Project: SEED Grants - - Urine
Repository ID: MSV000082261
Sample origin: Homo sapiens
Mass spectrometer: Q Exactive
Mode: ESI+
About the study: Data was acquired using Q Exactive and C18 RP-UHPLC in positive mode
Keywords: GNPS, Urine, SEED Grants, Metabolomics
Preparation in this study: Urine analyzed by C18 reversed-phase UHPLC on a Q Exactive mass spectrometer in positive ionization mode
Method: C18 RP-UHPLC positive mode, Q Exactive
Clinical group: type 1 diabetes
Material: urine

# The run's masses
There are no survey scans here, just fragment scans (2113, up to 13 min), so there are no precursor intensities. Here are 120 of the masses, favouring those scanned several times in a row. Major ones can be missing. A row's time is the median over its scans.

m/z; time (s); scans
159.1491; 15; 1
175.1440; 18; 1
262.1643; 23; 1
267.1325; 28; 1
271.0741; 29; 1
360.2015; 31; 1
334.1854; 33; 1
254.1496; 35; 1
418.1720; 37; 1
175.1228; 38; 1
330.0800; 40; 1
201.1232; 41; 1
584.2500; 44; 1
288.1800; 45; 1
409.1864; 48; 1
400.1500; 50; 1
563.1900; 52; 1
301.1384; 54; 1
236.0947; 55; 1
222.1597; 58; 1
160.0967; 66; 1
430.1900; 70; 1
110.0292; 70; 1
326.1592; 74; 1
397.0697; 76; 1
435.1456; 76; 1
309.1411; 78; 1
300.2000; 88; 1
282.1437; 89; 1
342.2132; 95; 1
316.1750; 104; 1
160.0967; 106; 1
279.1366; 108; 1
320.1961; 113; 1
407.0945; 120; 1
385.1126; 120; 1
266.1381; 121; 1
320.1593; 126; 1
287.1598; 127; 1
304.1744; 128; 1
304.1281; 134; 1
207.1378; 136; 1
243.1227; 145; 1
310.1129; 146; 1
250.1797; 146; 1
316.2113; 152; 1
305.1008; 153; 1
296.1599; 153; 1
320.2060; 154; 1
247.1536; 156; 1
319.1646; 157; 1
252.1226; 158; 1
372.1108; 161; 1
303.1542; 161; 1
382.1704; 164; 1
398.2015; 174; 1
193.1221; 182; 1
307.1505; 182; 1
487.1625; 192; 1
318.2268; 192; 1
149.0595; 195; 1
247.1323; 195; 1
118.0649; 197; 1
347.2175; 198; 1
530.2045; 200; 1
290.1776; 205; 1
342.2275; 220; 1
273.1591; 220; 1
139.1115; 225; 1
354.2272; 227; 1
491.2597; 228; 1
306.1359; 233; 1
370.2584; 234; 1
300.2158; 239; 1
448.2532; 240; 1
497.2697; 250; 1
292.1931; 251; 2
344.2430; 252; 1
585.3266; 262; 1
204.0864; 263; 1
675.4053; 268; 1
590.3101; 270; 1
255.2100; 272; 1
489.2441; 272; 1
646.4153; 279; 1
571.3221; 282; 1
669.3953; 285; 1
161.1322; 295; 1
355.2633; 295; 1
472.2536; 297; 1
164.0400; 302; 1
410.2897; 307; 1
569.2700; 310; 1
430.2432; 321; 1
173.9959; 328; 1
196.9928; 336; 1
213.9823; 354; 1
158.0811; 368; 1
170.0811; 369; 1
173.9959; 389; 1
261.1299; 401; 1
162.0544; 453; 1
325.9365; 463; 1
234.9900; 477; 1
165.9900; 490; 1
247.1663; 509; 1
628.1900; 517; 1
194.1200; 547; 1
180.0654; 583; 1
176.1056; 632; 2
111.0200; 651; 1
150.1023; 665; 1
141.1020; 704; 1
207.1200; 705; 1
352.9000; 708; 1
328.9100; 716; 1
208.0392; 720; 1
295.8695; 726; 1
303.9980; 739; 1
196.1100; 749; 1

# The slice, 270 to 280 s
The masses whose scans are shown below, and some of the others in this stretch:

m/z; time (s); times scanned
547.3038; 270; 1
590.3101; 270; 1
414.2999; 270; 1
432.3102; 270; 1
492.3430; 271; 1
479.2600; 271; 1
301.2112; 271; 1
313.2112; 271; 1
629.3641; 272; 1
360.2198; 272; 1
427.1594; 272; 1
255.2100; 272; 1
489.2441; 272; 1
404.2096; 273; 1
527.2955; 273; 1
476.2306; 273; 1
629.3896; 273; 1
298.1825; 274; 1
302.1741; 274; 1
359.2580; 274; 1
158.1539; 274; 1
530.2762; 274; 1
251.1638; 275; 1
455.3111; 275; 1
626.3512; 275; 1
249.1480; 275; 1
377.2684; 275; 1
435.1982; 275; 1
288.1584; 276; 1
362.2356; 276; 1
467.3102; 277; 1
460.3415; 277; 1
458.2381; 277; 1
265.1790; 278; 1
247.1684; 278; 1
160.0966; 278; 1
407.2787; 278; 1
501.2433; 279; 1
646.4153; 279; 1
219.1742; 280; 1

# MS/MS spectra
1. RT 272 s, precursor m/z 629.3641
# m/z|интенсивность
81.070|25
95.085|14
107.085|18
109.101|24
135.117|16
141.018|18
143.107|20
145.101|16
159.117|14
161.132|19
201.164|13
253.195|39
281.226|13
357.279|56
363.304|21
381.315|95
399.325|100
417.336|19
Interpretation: Small ions: 161.132 C12H17+, 159.117 C12H15+, 145.101 C11H13+, 143.107 C8H15O2+, 135.117 C10H15+, 109.101 C8H13+, 107.085 C8H11+, 95.085 C7H11+, 81.070 C6H9+. Tentative formulas, best first: C31H53N2O11+, score 0.29.

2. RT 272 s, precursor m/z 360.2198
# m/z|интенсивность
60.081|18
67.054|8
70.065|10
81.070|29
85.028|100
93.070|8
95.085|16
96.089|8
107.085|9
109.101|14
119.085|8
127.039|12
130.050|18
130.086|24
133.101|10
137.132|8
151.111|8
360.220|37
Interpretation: Ion formula probably C18H34NO4S+. A better scan would help confirm this.
Assigned peaks:
60.081: C3H10N+
67.054: C5H7+
70.065: C4H8N+
81.070: C6H9+
85.028: C4H5O2+
93.070: C7H9+
95.085: C7H11+
107.085: C8H11+
109.101: C8H13+
119.085: C9H11+
127.039: C6H7O3+
130.050: C5H8NO3+
130.086: C6H12NO2+
133.101: C10H13+
137.132: C10H17+
151.111: C10H15O+
360.220: precursor

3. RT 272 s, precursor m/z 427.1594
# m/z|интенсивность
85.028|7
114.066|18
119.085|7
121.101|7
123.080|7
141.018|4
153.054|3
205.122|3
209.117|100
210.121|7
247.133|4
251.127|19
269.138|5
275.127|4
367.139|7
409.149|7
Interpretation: Ion formula C20H27O10+; adduct and structure open.
Assigned peaks:
85.028: C4H5O2+
119.085: C9H11+
121.101: C9H13+
123.080: C8H11O+
141.018: C6H5O4+
209.117: C12H17O3+
247.133: C15H19O3+
251.127: C14H19O4+
269.138: C14H21O5+
367.139: C18H23O8+ (loss of C2H4O2)
409.149: C20H25O9+ (loss of H2O)

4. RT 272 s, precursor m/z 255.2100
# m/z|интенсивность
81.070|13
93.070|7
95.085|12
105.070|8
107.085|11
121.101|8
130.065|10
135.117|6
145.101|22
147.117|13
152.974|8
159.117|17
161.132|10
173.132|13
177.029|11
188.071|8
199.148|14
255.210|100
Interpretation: Ion formula C19H27+; adduct and structure open. Class: Steroids and steroid derivatives.
Assigned peaks:
81.070: C6H9+
93.070: C7H9+
95.085: C7H11+
105.070: C8H9+
107.085: C8H11+
121.101: C9H13+
135.117: C10H15+
145.101: C11H13+
147.117: C11H15+
159.117: C12H15+ (loss of C7H12)
161.132: C12H17+ (loss of C7H10)
173.132: C13H17+ (loss of C6H10)
199.148: C15H19+ (loss of C4H8)
255.210: precursor
Structure candidates for C19H30O2 [M+H-2H2O]+, most likely first:
CC12C=CCC1C1C(O)CC3CC(O)CCC3(C)C1CC2 10%
something else 90%

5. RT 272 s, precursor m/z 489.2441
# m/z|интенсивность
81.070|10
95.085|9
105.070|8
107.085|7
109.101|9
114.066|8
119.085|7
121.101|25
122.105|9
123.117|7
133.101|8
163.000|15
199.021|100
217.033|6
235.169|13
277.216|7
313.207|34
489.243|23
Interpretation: Androsterone glucuronide, CC12CCC3C(CCC4CC(OC5OC(C(=O)O)C(O)C(O)C5O)CCC43C)C1CCC2=O or a close isomer (C25H38O8, [M+Na]+).
Assigned peaks:
81.070: C6H9+
95.085: C7H11+
105.070: C8H9+
107.085: C8H11+
109.101: C8H13+
119.085: C9H11+
121.101: C9H13+
123.117: C9H15+
133.101: C10H13+
163.000: C6H4NaO4+
199.021: C6H8NaO6+
217.033: C6H10NaO7+
235.169: C15H23O2+
277.216: C18H29O2+
489.243: precursor
Structure candidates for C25H38O8 [M+Na]+, most likely first:
Androsterone glucuronide, CC12CCC3C(CCC4CC(OC5OC(C(=O)O)C(O)C(O)C5O)CCC43C)C1CCC2=O 47%
5alpha-dihydrotestosterone 17-O-(beta-glucuronate), CC12CCC(=O)CC1CCC1C2CCC2(C)C(OC3OC(C(=O)O)C(O)C(O)C3O)CCC12 5%
something else 48%

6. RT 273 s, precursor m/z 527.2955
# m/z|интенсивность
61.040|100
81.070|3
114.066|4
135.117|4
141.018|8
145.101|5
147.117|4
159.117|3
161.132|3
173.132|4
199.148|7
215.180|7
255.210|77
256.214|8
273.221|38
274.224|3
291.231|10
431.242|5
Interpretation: Tentative formulas, best first: C26H43N2O9+, score 0.50.

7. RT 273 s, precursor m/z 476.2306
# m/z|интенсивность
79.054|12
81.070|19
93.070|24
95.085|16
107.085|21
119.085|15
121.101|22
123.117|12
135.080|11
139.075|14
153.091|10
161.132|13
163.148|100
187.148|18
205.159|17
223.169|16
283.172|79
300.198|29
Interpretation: Neutral losses: C6H8O6 to 300.198. Tentative formulas, best first: C22H38NO8S+, score 0.52. Under C22H38NO8S+: peaks explained: 300.198 C16H30NO2S+, 283.172 C16H27O2S+, 223.169 C14H23O2+, 205.159 C14H21O+, 187.148 C14H19+, 163.148 C12H19+, 161.132 C12H17+, 153.091 C9H13O2+, 139.075 C8H11O2+, 135.080 C9H11O+, 123.117 C9H15+, 121.101 C9H13+, 119.085 C9H11+, 107.085 C8H11+, 95.085 C7H11+, 93.070 C7H9+, 81.070 C6H9+, 79.054 C6H7+.

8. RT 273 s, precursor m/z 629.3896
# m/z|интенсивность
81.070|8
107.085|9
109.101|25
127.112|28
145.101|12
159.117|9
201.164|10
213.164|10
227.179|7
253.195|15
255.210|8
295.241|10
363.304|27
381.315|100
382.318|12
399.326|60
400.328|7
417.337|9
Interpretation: Likely formula C33H56O11 ([M+H]+, ion C33H57O11+). Class: Steroids and steroid derivatives.
Assigned peaks:
81.070: C6H9+
107.085: C8H11+
109.101: C8H13+
127.112: C8H15O+
145.101: C11H13+
159.117: C12H15+
201.164: C15H21+
213.164: C16H21+
227.179: C17H23+
253.195: C19H25+
255.210: C19H27+
295.241: C22H31+
399.326: C27H43O2+
417.337: C27H45O3+

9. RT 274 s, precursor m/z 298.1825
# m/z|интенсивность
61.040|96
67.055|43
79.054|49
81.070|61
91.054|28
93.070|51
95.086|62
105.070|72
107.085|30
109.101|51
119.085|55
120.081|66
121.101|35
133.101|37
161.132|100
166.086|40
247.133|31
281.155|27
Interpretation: Neutral losses: NH3 to 281.155. Small ions: 161.132 C12H17+, 133.101 C10H13+, 121.101 C9H13+, 120.081 C8H10N+, 119.085 C9H11+, 109.101 C8H13+, 107.085 C8H11+, 105.070 C8H9+, 95.086 C7H11+, 93.070 C7H9+, 91.054 C7H7+, 81.070 C6H9+, 79.054 C6H7+, 67.055 C5H7+. Commonly read as 120.081 (phenylalanine immonium), 91.054 (benzyl or tropylium), though other structures fit.

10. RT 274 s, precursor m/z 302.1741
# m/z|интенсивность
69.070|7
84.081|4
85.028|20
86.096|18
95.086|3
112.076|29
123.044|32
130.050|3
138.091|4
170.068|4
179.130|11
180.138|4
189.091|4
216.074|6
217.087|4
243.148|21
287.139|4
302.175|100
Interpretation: Likely formula C18H23NO3 ([M+H]+, ion C18H24NO3+).
Assigned peaks:
69.070: C5H9+
84.081: C5H10N+
85.028: C4H5O2+
86.096: C5H12N+
95.086: C7H11+
112.076: C6H10NO+
123.044: C7H7O2+
130.050: C5H8NO3+
138.091: C8H12NO+
179.130: C11H17NO+•
180.138: C11H18NO+
189.091: C12H13O2+
217.087: C13H13O3+ (loss of C5H11N)
302.175: precursor
Structure candidates for C18H23NO3 [M+H]+, most likely first:
O=C(C=CC=CCCc1ccc(O)c(O)c1)N1CCCCC1 (in silico) 18%
something else 82%

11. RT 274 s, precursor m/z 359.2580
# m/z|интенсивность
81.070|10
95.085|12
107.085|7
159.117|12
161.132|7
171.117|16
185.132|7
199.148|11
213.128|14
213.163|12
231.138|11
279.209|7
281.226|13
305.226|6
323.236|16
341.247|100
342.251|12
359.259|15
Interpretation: Ion formula C23H35O3+; adduct and structure open. Class: Steroids and steroid derivatives.
Assigned peaks:
81.070: C6H9+
95.085: C7H11+
107.085: C8H11+
159.117: C12H15+
161.132: C12H17+
171.117: C13H15+
185.132: C14H17+
199.148: C15H19+
213.128: C15H17O+
213.163: C16H21+
231.138: C15H19O2+
279.209: C21H27+
281.226: C21H29+ (loss of C2H6O3)
305.226: C23H29+ (loss of 3 H2O)
323.236: C23H31O+ (loss of 2 H2O)
341.247: C23H33O2+ (loss of H2O)
359.259: precursor

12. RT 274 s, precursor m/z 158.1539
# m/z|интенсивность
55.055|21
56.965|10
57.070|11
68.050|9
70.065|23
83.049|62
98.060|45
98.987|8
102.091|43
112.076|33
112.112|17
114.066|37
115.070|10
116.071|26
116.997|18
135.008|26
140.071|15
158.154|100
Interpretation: Likely formula C9H19NO ([M+H]+, ion C9H20NO+).

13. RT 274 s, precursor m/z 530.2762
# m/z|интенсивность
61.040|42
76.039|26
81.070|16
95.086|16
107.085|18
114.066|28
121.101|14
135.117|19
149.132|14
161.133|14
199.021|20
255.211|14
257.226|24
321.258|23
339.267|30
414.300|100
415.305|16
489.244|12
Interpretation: Likely formula C26H43NO8S ([M+H]+, ion C26H44NO8S+). Class: Steroids and steroid derivatives. A better scan would help confirm this.
Assigned peaks:
76.039: C2H6NO2+
81.070: C6H9+
95.086: C7H11+
107.085: C8H11+
121.101: C9H13+
135.117: C10H15+
149.132: C11H17+
161.133: C12H17+
199.021: C12H7OS+
255.211: C19H27+
257.226: C19H29+
321.258: C24H33+
339.267: C24H35O+
Structure candidates for C26H43NO8S [M+H]+, most likely first:
glycodeoxycholic acid 3-sulfate, CC(CCC(=O)NCC(=O)O)C1CCC2C3CCC4CC(OS(=O)(=O)O)CCC4(C)C3CC(O)C12C 27%
CC(CCC(=O)NCC(=O)O)C1CCC2C3C(O)CC4CC(OS(=O)(=O)O)CCC4(C)C3CCC12C 5%
something else 68%

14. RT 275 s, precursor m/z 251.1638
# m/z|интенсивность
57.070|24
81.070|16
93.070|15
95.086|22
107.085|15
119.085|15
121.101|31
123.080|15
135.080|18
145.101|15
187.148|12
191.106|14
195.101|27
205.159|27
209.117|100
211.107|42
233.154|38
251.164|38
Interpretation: Likely formula C15H22O3 ([M+H]+, ion C15H23O3+).
Assigned peaks:
57.070: C4H9+
81.070: C6H9+
93.070: C7H9+
95.086: C7H11+
107.085: C8H11+
119.085: C9H11+
121.101: C9H13+
123.080: C8H11O+
135.080: C9H11O+
145.101: C11H13+
187.148: C14H19+ (loss of CH2O2 + H2O)
191.106: C12H15O2+ (loss of C3H8O)
195.101: C11H15O3+ (loss of C4H8)
205.159: C14H21O+ (loss of CH2O2)
209.117: C12H17O3+ (loss of C3H6)
233.154: C15H21O2+ (loss of H2O)
251.164: precursor

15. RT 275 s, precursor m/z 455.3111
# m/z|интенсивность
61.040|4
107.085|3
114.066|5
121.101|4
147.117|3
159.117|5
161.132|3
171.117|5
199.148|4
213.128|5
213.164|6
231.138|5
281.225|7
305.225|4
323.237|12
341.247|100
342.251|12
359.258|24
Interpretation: Tentative formulas, best first: C24H43N2O6+, score 0.71. Under C24H43N2O6+: peaks explained: 359.258 C23H35O3+, 341.247 C23H33O2+, 323.237 C23H31O+, 281.225 C21H29+, 231.138 C15H19O2+, 213.164 C16H21+, 213.128 C15H17O+, 171.117 C13H15+, 159.117 C12H15+, 121.101 C9H13+.

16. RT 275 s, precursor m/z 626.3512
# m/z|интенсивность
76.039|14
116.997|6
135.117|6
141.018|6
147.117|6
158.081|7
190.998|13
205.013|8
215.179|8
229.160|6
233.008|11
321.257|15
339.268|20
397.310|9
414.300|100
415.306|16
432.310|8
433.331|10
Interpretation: Likely formula C32H51NO11 ([M+H]+, ion C32H52NO11+). Class: Steroids and steroid derivatives.
Assigned peaks:
76.039: C2H6NO2+
135.117: C10H15+
141.018: C6H5O4+
147.117: C11H15+
158.081: C7H12NO3+
215.179: C16H23+
321.257: C24H33+
339.268: C24H35O+
397.310: C27H41O2+
414.300: C26H40NO3+
415.306: C23H43O6+
432.310: C26H42NO4+
433.331: C27H45O4+
Structure candidates for C32H51NO11 [M+H]+, most likely first:
Glycochenodeoxycholic acid 3-glucuronide, CC(CCC(=O)NCC(=O)O)C1CCC2C3C(O)CC4CC(OC5OC(C(=O)O)C(O)C(O)C5O)CCC4(C)C3CCC12C 17%
CC(CCC(=O)NCC(=O)O)C1CCC2C3CCC4CC(OC5OC(C(=O)O)C(O)C(O)C5O)CCC4(C)C3CC(O)C12C (in silico) 12%
something else 71%

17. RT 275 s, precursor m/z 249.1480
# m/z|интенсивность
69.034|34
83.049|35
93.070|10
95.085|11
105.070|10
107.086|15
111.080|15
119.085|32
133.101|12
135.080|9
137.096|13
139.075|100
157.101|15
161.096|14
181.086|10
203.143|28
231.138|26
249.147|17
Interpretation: Ion formula C15H21O3+; adduct and structure open.
Assigned peaks:
69.034: C4H5O+
83.049: C5H7O+
93.070: C7H9+
95.085: C7H11+
105.070: C8H9+
107.086: C8H11+
111.080: C7H11O+
119.085: C9H11+
133.101: C10H13+
135.080: C9H11O+
137.096: C9H13O+
139.075: C8H11O2+
157.101: C12H13+ (loss of C3H8O3)
161.096: C11H13O+ (loss of C4H8O2)
181.086: C10H13O3+ (loss of C5H8)
203.143: C14H19O+ (loss of CH2O2)
231.138: C15H19O2+ (loss of H2O)
249.147: precursor

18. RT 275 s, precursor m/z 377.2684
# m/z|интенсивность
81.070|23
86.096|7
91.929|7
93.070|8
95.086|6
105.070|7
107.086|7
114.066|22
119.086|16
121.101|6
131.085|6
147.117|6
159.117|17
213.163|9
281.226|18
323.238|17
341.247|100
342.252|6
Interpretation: Tentatively Norcholic acid, CC(CC(=O)O)C1CCC2C3C(O)CC4CC(O)CCC4(C)C3CC(O)C12C (C23H38O5, [M+H-H2O]+). Class: Steroids and steroid derivatives.
Assigned peaks:
81.070: C6H9+
93.070: C7H9+
95.086: C7H11+
105.070: C8H9+
107.086: C8H11+
119.086: C9H11+
121.101: C9H13+
131.085: C10H11+
147.117: C11H15+
159.117: C12H15+
213.163: C16H21+
281.226: C21H29+
341.247: C23H33O2+ (loss of 2 H2O)
Structure candidates, most likely first:
Norcholic acid, CC(CC(=O)O)C1CCC2C3C(O)CC4CC(O)CCC4(C)C3CC(O)C12C as [M+H-H2O]+ 56%
Noravicholic acid, CC(CC(=O)O)C1C(O)CC2C3C(O)CC4CC(O)CCC4(C)C3CCC21C as [M+H-H2O]+ 6%
CC(CC(=O)O)C1CCC2C3C=CC4CC(O)CCC4(C)C3CC(O)C12C as [M+H]+ 5%
Norhyocholic acid, CC(CC(=O)O)C1CCC2C3C(O)C(O)C4CC(O)CCC4(C)C3CCC12C as [M+H-H2O]+ 3%
something else 30%

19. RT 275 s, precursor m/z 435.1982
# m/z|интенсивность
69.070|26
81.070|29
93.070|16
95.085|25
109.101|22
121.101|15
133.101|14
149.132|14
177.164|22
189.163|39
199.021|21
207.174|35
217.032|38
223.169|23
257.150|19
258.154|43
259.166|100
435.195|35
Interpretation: Likely formula C21H32O8 ([M+Na]+, ion C21H32NaO8+).
Assigned peaks:
69.070: C5H9+
81.070: C6H9+
93.070: C7H9+
95.085: C7H11+
109.101: C8H13+
121.101: C9H13+
133.101: C10H13+
149.132: C11H17+
177.164: C13H21+
189.163: C14H21+
199.021: C6H8NaO6+
207.174: C14H23O+
217.032: C6H10NaO7+
223.169: C14H23O2+
257.150: C15H22NaO2+
259.166: C15H24NaO2+
435.195: precursor

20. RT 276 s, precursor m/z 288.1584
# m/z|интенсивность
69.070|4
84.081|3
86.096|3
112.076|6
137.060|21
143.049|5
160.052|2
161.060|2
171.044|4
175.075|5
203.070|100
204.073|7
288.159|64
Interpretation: Ion formula C17H22NO3+; adduct and structure open. Class: Phenols.
Assigned peaks:
69.070: C5H9+
112.076: C6H10NO+
137.060: C8H9O2+
143.049: C10H7O+
175.075: C11H11O2+
203.070: C12H11O3+ (loss of C5H11N)
288.159: precursor

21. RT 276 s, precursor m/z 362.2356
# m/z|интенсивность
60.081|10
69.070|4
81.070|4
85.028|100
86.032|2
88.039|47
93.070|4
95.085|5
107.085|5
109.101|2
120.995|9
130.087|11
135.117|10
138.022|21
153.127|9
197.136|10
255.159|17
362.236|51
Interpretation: Ion formula probably C18H36NO4S+. A better scan would help confirm this.
Assigned peaks:
60.081: C3H10N+
69.070: C5H9+
81.070: C6H9+
85.028: C4H5O2+
88.039: C3H6NO2+
93.070: C7H9+
95.085: C7H11+
107.085: C8H11+
120.995: C3H5O3S+
130.087: C6H12NO2+
135.117: C10H15+
138.022: C3H8NO3S+
153.127: C10H17O+
197.136: C12H21S+
255.159: C14H23O4+
362.236: precursor
Structure candidates for C18H36NO4S [M]+, most likely first:
C[N+](C)(C)CC(CC(=O)O)OC(=O)CCCCCCCCCCS (in silico) 6%
CSCCCCCCCCCC(=O)OC(CC(=O)O)C[N+](C)(C)C (in silico) 6%
something else 88%

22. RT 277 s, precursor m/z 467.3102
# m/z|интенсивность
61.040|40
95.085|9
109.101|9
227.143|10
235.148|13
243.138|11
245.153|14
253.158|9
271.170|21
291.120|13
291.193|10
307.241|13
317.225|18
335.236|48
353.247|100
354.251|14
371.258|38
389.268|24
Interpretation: Small ions: 109.101 C8H13+, 95.085 C7H11+. Tentative formulas, best first: C25H43N2O6+, score 0.34.

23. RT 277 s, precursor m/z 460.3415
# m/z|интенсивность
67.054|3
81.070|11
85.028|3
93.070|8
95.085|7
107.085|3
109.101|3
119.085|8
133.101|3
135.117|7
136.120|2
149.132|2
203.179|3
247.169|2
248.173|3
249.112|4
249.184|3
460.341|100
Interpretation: Ion formula probably C28H46NO4+.
Assigned peaks:
67.054: C5H7+
81.070: C6H9+
85.028: C4H5O2+
93.070: C7H9+
95.085: C7H11+
107.085: C8H11+
109.101: C8H13+
119.085: C9H11+
133.101: C10H13+
135.117: C10H15+
149.132: C11H17+
203.179: C15H23+
247.169: C16H23O2+
249.112: C14H17O4+
249.184: C16H25O2+
460.341: precursor

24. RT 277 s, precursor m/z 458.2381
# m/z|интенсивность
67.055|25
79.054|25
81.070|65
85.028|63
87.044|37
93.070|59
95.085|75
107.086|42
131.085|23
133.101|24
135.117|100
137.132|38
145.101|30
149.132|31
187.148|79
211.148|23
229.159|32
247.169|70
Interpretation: Ion formula probably C22H36NO9+.
Assigned peaks:
67.055: C5H7+
79.054: C6H7+
81.070: C6H9+
85.028: C4H5O2+
87.044: C4H7O2+
93.070: C7H9+
95.085: C7H11+
107.086: C8H11+
131.085: C10H11+
133.101: C10H13+
135.117: C10H15+
137.132: C10H17+
145.101: C11H13+
149.132: C11H17+
187.148: C14H19+
211.148: C16H19+
229.159: C16H21O+
247.169: C16H23O2+

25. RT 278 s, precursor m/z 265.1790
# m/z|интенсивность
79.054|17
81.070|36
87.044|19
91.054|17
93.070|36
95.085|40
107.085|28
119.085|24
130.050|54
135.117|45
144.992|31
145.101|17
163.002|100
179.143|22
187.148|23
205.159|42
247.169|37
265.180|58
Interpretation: Ion formula C16H25O3+; adduct and structure open.
Assigned peaks:
79.054: C6H7+
81.070: C6H9+
87.044: C4H7O2+
91.054: C7H7+
93.070: C7H9+
95.085: C7H11+
107.085: C8H11+
119.085: C9H11+
135.117: C10H15+
145.101: C11H13+
179.143: C12H19O+ (loss of C4H6O2)
187.148: C14H19+ (loss of C2H6O3)
205.159: C14H21O+ (loss of C2H4O2)
247.169: C16H23O2+ (loss of H2O)
265.180: precursor

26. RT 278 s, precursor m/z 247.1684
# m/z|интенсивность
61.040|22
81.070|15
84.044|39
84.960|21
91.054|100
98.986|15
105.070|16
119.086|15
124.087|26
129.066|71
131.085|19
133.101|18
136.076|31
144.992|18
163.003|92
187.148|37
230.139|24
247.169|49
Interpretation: Ion formula C16H23O2+; adduct and structure open. A better scan would help confirm this.

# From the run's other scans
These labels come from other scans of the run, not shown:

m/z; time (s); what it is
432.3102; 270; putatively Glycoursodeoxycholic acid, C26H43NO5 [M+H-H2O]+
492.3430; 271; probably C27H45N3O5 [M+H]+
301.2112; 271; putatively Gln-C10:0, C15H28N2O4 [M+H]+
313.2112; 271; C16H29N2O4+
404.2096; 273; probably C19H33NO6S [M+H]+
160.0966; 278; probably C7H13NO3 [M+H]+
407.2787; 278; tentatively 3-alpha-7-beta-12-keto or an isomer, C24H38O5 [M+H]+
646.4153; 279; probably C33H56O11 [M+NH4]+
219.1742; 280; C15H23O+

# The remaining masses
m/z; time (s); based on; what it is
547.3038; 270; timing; probably [M+NH4]+ of the molecule that gives 530.2762 (C26H43NO8S)
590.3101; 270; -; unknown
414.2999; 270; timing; probably [M+H-2H2O]+ of the molecule that gives 432.3102 (putatively Glycoursodeoxycholic acid)
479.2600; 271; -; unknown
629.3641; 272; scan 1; unknown
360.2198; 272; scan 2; tentatively C18H34NO4S+
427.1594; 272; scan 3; C20H27O10+
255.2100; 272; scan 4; C19H27+
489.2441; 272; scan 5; Androsterone glucuronide or an isomer, C25H38O8 [M+Na]+
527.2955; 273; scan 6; unknown
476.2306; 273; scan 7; unknown
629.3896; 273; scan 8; probably C33H56O11 [M+H]+
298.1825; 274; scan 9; unknown
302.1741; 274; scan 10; probably C18H23NO3 [M+H]+
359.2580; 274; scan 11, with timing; probably [M+H-2H2O]+ of the molecule that gives 377.2684 (tentatively Norcholic acid)
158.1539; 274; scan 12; probably C9H19NO [M+H]+
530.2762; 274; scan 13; probably C26H43NO8S [M+H]+
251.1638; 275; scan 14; probably C15H22O3 [M+H]+
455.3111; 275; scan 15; unknown
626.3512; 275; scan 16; probably C32H51NO11 [M+H]+
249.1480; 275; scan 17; C15H21O3+
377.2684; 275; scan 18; tentatively Norcholic acid, C23H38O5 [M+H-H2O]+
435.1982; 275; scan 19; probably C21H32O8 [M+Na]+
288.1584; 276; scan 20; C17H22NO3+
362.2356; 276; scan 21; tentatively C18H36NO4S+
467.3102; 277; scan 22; unknown
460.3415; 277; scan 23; tentatively C28H46NO4+
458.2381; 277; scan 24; tentatively C22H36NO9+
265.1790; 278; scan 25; C16H25O3+
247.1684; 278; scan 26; probably C16H23O2+
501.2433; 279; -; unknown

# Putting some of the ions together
- At 270 s, 2 masses probably come from one molecule, putatively Glycoursodeoxycholic acid (C26H43NO5): 432.3102 [M+H-H2O]+ and 414.2999 [M+H-2H2O]+.
- At 274 s, 2 masses probably come from one molecule, C26H43NO8S: 530.2762 [M+H]+ and 547.3038 [M+NH4]+.
- At 275 s, 2 masses probably come from one molecule, tentatively Norcholic acid (C23H38O5): 377.2684 [M+H-H2O]+ and 359.2580 [M+H-2H2O]+.